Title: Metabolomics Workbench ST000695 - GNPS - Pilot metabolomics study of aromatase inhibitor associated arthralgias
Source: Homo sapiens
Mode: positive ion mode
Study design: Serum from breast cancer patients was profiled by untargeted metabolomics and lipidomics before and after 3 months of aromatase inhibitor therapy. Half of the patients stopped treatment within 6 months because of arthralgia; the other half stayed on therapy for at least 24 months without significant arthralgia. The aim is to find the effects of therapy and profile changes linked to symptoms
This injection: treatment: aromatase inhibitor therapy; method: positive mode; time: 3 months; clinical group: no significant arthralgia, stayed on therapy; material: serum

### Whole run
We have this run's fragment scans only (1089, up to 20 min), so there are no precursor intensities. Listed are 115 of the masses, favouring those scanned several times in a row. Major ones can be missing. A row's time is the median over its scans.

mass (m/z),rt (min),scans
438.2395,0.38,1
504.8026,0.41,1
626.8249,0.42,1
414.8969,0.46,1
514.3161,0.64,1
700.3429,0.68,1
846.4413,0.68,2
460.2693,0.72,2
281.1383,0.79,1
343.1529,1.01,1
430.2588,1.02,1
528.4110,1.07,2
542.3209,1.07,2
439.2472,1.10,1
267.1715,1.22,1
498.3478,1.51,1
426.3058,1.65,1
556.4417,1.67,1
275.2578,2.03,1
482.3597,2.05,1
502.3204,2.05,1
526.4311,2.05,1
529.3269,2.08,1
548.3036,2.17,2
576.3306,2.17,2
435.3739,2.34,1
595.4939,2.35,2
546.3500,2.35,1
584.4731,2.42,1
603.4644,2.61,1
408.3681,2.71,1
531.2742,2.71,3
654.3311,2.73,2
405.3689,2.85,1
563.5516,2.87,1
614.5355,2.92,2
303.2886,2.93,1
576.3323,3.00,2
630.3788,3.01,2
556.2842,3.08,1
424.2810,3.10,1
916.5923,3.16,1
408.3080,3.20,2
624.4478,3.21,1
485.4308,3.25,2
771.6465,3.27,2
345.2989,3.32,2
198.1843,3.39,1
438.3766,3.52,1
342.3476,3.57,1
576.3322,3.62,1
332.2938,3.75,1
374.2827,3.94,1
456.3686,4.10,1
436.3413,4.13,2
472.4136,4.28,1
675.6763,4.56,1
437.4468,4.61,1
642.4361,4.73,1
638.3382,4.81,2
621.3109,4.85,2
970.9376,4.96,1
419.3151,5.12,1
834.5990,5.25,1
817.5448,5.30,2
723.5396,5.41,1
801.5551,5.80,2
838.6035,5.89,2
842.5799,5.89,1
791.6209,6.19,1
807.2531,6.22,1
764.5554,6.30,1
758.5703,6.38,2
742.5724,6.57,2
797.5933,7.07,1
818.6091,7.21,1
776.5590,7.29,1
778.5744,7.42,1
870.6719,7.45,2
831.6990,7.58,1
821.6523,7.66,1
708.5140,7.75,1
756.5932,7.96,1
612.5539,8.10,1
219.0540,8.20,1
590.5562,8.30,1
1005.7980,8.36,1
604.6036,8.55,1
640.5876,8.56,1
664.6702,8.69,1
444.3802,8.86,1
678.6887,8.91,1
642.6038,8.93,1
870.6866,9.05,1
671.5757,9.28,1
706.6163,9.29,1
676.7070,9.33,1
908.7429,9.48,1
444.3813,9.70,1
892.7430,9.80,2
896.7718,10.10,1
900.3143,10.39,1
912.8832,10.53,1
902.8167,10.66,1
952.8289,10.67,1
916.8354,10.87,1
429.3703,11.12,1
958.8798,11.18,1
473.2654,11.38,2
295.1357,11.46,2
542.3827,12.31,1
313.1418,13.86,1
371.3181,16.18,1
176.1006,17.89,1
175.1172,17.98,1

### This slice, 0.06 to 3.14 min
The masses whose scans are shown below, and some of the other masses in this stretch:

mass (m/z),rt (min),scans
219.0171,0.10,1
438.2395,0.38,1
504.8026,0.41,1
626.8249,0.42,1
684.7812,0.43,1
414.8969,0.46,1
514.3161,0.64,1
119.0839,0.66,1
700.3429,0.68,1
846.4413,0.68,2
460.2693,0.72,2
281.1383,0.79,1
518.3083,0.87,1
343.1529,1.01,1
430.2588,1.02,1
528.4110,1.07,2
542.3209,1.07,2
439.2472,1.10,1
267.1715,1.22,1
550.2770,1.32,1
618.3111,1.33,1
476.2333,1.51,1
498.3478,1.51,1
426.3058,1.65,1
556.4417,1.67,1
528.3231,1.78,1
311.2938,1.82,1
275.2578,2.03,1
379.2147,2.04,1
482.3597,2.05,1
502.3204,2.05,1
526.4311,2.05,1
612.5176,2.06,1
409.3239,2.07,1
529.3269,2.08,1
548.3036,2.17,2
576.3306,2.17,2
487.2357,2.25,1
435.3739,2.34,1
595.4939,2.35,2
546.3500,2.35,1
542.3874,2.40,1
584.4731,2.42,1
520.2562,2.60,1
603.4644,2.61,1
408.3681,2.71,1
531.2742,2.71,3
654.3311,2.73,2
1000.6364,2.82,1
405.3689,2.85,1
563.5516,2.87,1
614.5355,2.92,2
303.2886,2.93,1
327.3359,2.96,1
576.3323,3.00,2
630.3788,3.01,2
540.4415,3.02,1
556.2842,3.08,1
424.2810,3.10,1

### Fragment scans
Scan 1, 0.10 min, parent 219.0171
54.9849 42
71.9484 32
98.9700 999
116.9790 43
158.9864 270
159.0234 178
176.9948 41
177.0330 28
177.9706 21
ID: Likely inorganic or metal-containing ion. (p = 0.80)

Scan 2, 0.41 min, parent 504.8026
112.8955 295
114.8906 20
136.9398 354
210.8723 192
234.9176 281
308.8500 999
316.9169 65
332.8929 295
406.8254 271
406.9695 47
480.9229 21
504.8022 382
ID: Likely inorganic or metal-containing ion. (p = 0.80)

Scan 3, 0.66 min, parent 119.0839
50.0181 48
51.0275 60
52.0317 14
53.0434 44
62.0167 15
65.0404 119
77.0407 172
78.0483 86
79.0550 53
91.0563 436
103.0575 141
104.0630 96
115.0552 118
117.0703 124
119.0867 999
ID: No annotation.

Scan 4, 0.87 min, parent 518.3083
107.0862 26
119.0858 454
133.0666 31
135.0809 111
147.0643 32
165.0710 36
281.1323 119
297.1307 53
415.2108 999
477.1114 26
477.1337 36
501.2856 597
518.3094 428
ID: Tentative formulas, best first: C27H45NNaO7+ 0.36. Fragments with one fitting formula: 119.0858 C9H11+.

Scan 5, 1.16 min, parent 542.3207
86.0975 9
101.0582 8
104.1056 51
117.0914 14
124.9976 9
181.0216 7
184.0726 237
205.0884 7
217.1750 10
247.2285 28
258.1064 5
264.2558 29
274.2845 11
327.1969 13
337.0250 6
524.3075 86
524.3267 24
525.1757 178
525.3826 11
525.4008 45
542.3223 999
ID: Likely the lipid LPC 20:5 (C28H48NO7P, [M+H]+).

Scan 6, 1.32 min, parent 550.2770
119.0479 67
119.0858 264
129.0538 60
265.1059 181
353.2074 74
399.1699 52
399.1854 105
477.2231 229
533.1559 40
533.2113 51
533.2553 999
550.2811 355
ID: Tentative composition C32H40NO7+. (p = 0.58).
Annotated peaks: 119.0858: C9H11+ | 129.0538: C6H9O3+ | 265.1059: C14H17O5+ | 533.2553: C32H37O7+ | 550.2811: C32H40NO7+ (precursor)

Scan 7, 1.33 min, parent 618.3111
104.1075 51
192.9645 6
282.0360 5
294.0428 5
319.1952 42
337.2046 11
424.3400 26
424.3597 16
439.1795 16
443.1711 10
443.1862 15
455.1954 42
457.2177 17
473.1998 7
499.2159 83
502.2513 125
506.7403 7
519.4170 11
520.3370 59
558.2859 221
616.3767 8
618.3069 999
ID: Tentative formulas, best first: C33H48NO8S+ 0.10. Neutral losses: H3PO4 to 520.3370. Fragments with one fitting formula: 104.1075 C5H14NO+.

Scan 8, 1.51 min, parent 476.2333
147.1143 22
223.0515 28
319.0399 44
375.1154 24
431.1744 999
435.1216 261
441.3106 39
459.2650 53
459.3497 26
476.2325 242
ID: Tentative formulas, best first: C31H30N3O2+ 0.13. Neutral losses: C2H7N to 431.1744.

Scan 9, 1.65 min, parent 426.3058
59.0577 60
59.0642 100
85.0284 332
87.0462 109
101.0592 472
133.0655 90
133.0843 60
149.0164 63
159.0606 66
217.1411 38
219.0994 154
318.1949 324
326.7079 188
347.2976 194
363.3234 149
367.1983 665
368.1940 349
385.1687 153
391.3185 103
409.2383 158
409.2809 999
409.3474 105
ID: Neutral losses: NH3 to 409.2809. Fragments with one fitting formula: 85.0284 C4H5O2+.

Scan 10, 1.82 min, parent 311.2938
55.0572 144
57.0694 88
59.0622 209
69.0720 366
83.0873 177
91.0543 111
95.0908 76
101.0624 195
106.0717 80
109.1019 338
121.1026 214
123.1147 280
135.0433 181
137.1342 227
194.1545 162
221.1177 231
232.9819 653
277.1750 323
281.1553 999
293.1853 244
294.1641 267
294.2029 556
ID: Fragments with one fitting formula: 109.1019 C8H13+, 91.0543 C7H7+, 57.0694 C4H9+.

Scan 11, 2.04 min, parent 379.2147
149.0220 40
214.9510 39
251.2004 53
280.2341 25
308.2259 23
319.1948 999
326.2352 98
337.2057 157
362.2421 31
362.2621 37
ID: Tentative formulas, best first: C21H32ClN2O2+ 0.09. Neutral losses: C2H2O to 337.2057, C2H4O2 to 319.1948.

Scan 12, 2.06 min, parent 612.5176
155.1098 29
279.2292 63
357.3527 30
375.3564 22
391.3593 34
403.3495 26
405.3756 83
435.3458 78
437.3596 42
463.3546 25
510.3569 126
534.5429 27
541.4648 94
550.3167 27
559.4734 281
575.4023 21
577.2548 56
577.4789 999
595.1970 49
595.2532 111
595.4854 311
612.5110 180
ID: C36H70NO6+; most likely C36H66O6 as [M+NH4]+. No structure assigned. (p = 0.82).
Annotated peaks: 405.3756: C27H49O2+ | 437.3596: C27H49O4+ | 541.4648: C36H61O3+ | 559.4734: C36H63O4+ | 577.4789: C36H65O5+

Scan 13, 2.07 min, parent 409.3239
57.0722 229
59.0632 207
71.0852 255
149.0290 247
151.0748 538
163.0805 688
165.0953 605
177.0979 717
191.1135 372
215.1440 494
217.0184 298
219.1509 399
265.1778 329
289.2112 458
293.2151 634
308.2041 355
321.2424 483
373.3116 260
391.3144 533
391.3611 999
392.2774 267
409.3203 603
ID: Neutral losses: H2O to 391.3144. Fragments with one fitting formula: 71.0852 C5H11+.

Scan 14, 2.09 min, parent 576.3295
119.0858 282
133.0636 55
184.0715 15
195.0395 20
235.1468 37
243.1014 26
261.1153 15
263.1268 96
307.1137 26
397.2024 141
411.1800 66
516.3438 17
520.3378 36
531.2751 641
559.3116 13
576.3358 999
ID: Neutral losses: C2H7N to 531.2751. Fragments with one fitting formula: 119.0858 C9H11+.

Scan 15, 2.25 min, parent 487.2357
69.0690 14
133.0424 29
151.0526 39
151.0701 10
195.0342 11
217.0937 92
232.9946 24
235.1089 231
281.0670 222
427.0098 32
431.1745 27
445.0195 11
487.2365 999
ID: Neutral losses: C4H8 to 431.1745. Fragments with one fitting formula: 69.0690 C5H9+.

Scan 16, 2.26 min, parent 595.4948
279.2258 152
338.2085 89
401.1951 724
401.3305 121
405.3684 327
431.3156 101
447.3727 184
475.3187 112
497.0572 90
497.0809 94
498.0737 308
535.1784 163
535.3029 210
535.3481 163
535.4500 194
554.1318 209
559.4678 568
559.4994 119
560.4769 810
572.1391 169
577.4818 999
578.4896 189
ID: Tentative composition C36H67O6+.

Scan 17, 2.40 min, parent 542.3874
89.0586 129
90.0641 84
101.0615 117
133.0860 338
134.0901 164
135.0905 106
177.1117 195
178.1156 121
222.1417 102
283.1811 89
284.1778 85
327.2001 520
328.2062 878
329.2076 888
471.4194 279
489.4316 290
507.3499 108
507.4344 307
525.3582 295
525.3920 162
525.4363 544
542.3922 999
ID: Neutral losses: NH3 to 525.3582, H2O + NH3 to 507.3499. Fragments with one fitting formula: 89.0586 C4H9O2+.

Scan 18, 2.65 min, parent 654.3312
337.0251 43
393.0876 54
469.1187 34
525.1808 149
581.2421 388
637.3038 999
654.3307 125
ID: [M+NH4]+ of C33H50O8P2; best candidate, uncertain: CC(C)(C)c1ccc(OP2(=O)OCC3(CO2)COP(=O)(Oc2ccc(C(C)(C)C)cc2C(C)(C)C)OC3)c(C(C)(C)C)c1. (p = 0.63).
Ranked candidates for C33H50O8P2 [M+NH4]+: 0.63 CC(C)(C)c1ccc(OP2(=O)OCC3(CO2)COP(=O)(Oc2ccc(C(C)(C)C)cc2C(C)(C)C)OC3)c(C(C)(C)C)c1 | 0.37 none of these
Annotated peaks: 393.0876: C15H23O8P2+ | 525.1808: C25H35O8P2+ | 581.2421: C29H43O8P2+ | 637.3038: C33H51O8P2+ | 654.3307: C33H54NO8P2+ (precursor)

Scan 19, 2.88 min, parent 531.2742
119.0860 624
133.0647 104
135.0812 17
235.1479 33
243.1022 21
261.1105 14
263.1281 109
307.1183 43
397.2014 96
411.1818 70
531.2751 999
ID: Tentative formulas, best first: C33H39O6+ 0.20. Fragments with one fitting formula: 119.0860 C9H11+.

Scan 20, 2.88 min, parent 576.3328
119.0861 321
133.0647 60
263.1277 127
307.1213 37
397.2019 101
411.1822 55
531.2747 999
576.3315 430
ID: Tentative formulas, best first: C35H46NO6+ 0.18. Neutral losses: C2H7N to 531.2747. Fragments with one fitting formula: 119.0861 C9H11+.

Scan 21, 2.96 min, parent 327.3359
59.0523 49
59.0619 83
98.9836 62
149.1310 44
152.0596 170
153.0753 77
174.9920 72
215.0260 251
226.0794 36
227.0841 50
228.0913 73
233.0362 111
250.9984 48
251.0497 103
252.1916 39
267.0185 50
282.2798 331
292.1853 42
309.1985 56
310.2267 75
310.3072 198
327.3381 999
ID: Neutral losses: C2H7N to 282.2798.

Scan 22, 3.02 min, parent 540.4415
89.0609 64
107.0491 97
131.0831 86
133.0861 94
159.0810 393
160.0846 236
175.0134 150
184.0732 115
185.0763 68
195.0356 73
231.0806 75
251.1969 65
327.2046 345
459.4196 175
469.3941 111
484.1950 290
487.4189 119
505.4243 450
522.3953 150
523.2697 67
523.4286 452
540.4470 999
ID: Fragments with one fitting formula: 89.0609 C4H9O2+.

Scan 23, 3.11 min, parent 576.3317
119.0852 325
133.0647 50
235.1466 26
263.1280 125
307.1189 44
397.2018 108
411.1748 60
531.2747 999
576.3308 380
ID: Tentative formulas, best first: C35H46NO6+ 0.32; C28H51NO9P+ 0.21. Neutral losses: C2H7N to 531.2747.

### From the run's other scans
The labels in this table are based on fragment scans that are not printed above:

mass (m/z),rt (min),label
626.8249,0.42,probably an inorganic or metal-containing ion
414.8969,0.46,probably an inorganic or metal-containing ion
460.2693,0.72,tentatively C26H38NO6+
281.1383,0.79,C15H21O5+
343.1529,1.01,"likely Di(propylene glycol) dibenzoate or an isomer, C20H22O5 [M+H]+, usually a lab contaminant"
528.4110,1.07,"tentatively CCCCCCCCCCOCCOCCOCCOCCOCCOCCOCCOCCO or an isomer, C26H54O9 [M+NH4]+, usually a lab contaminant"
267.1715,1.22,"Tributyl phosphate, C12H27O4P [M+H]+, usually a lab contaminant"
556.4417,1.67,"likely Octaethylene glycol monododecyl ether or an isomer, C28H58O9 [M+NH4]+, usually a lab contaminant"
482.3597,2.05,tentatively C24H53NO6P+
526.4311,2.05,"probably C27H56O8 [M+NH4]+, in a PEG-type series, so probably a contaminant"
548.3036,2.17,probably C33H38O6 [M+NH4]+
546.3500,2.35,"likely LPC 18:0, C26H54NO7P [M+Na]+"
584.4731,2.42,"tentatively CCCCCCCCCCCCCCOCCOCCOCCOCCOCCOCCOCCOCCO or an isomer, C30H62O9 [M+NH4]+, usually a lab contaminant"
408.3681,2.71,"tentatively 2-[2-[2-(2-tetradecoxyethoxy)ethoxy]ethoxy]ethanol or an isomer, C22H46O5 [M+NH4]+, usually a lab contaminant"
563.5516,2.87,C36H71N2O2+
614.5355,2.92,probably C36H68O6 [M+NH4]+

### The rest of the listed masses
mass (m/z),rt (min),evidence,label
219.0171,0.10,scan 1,probably an inorganic or metal-containing ion
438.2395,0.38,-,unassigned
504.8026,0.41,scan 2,probably an inorganic or metal-containing ion
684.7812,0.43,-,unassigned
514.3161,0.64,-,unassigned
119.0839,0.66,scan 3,unassigned
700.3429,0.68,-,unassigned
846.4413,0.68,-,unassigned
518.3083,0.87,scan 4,unassigned
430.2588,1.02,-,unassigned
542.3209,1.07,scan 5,"likely LPC 20:5, C28H48NO7P [M+H]+"
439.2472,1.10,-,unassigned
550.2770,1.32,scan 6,tentatively C32H40NO7+
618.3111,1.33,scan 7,unassigned
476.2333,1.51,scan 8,unassigned
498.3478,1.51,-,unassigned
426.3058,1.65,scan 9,unassigned
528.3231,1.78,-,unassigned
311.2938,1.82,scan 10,unassigned
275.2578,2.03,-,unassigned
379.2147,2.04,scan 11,unassigned
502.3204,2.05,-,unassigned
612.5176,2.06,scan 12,probably C36H66O6 [M+NH4]+
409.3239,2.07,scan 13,unassigned
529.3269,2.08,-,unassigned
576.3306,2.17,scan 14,unassigned
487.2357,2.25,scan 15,unassigned
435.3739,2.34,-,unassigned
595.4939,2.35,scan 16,tentatively C36H67O6+
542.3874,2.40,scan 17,unassigned
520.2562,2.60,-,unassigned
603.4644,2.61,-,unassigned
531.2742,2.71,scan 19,unassigned
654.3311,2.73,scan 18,"tentatively CC(C)(C)c1ccc(OP2(=O)OCC3(CO2)COP(=O)(Oc2ccc(C(C)(C)C)cc2C(C)(C)C)OC3)c(C(C)(C)C)c1, C33H50O8P2 [M+NH4]+, usually a lab contaminant"
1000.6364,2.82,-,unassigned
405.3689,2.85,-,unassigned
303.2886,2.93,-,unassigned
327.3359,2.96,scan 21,unassigned
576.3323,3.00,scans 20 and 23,unassigned
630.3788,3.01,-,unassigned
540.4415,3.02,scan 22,unassigned
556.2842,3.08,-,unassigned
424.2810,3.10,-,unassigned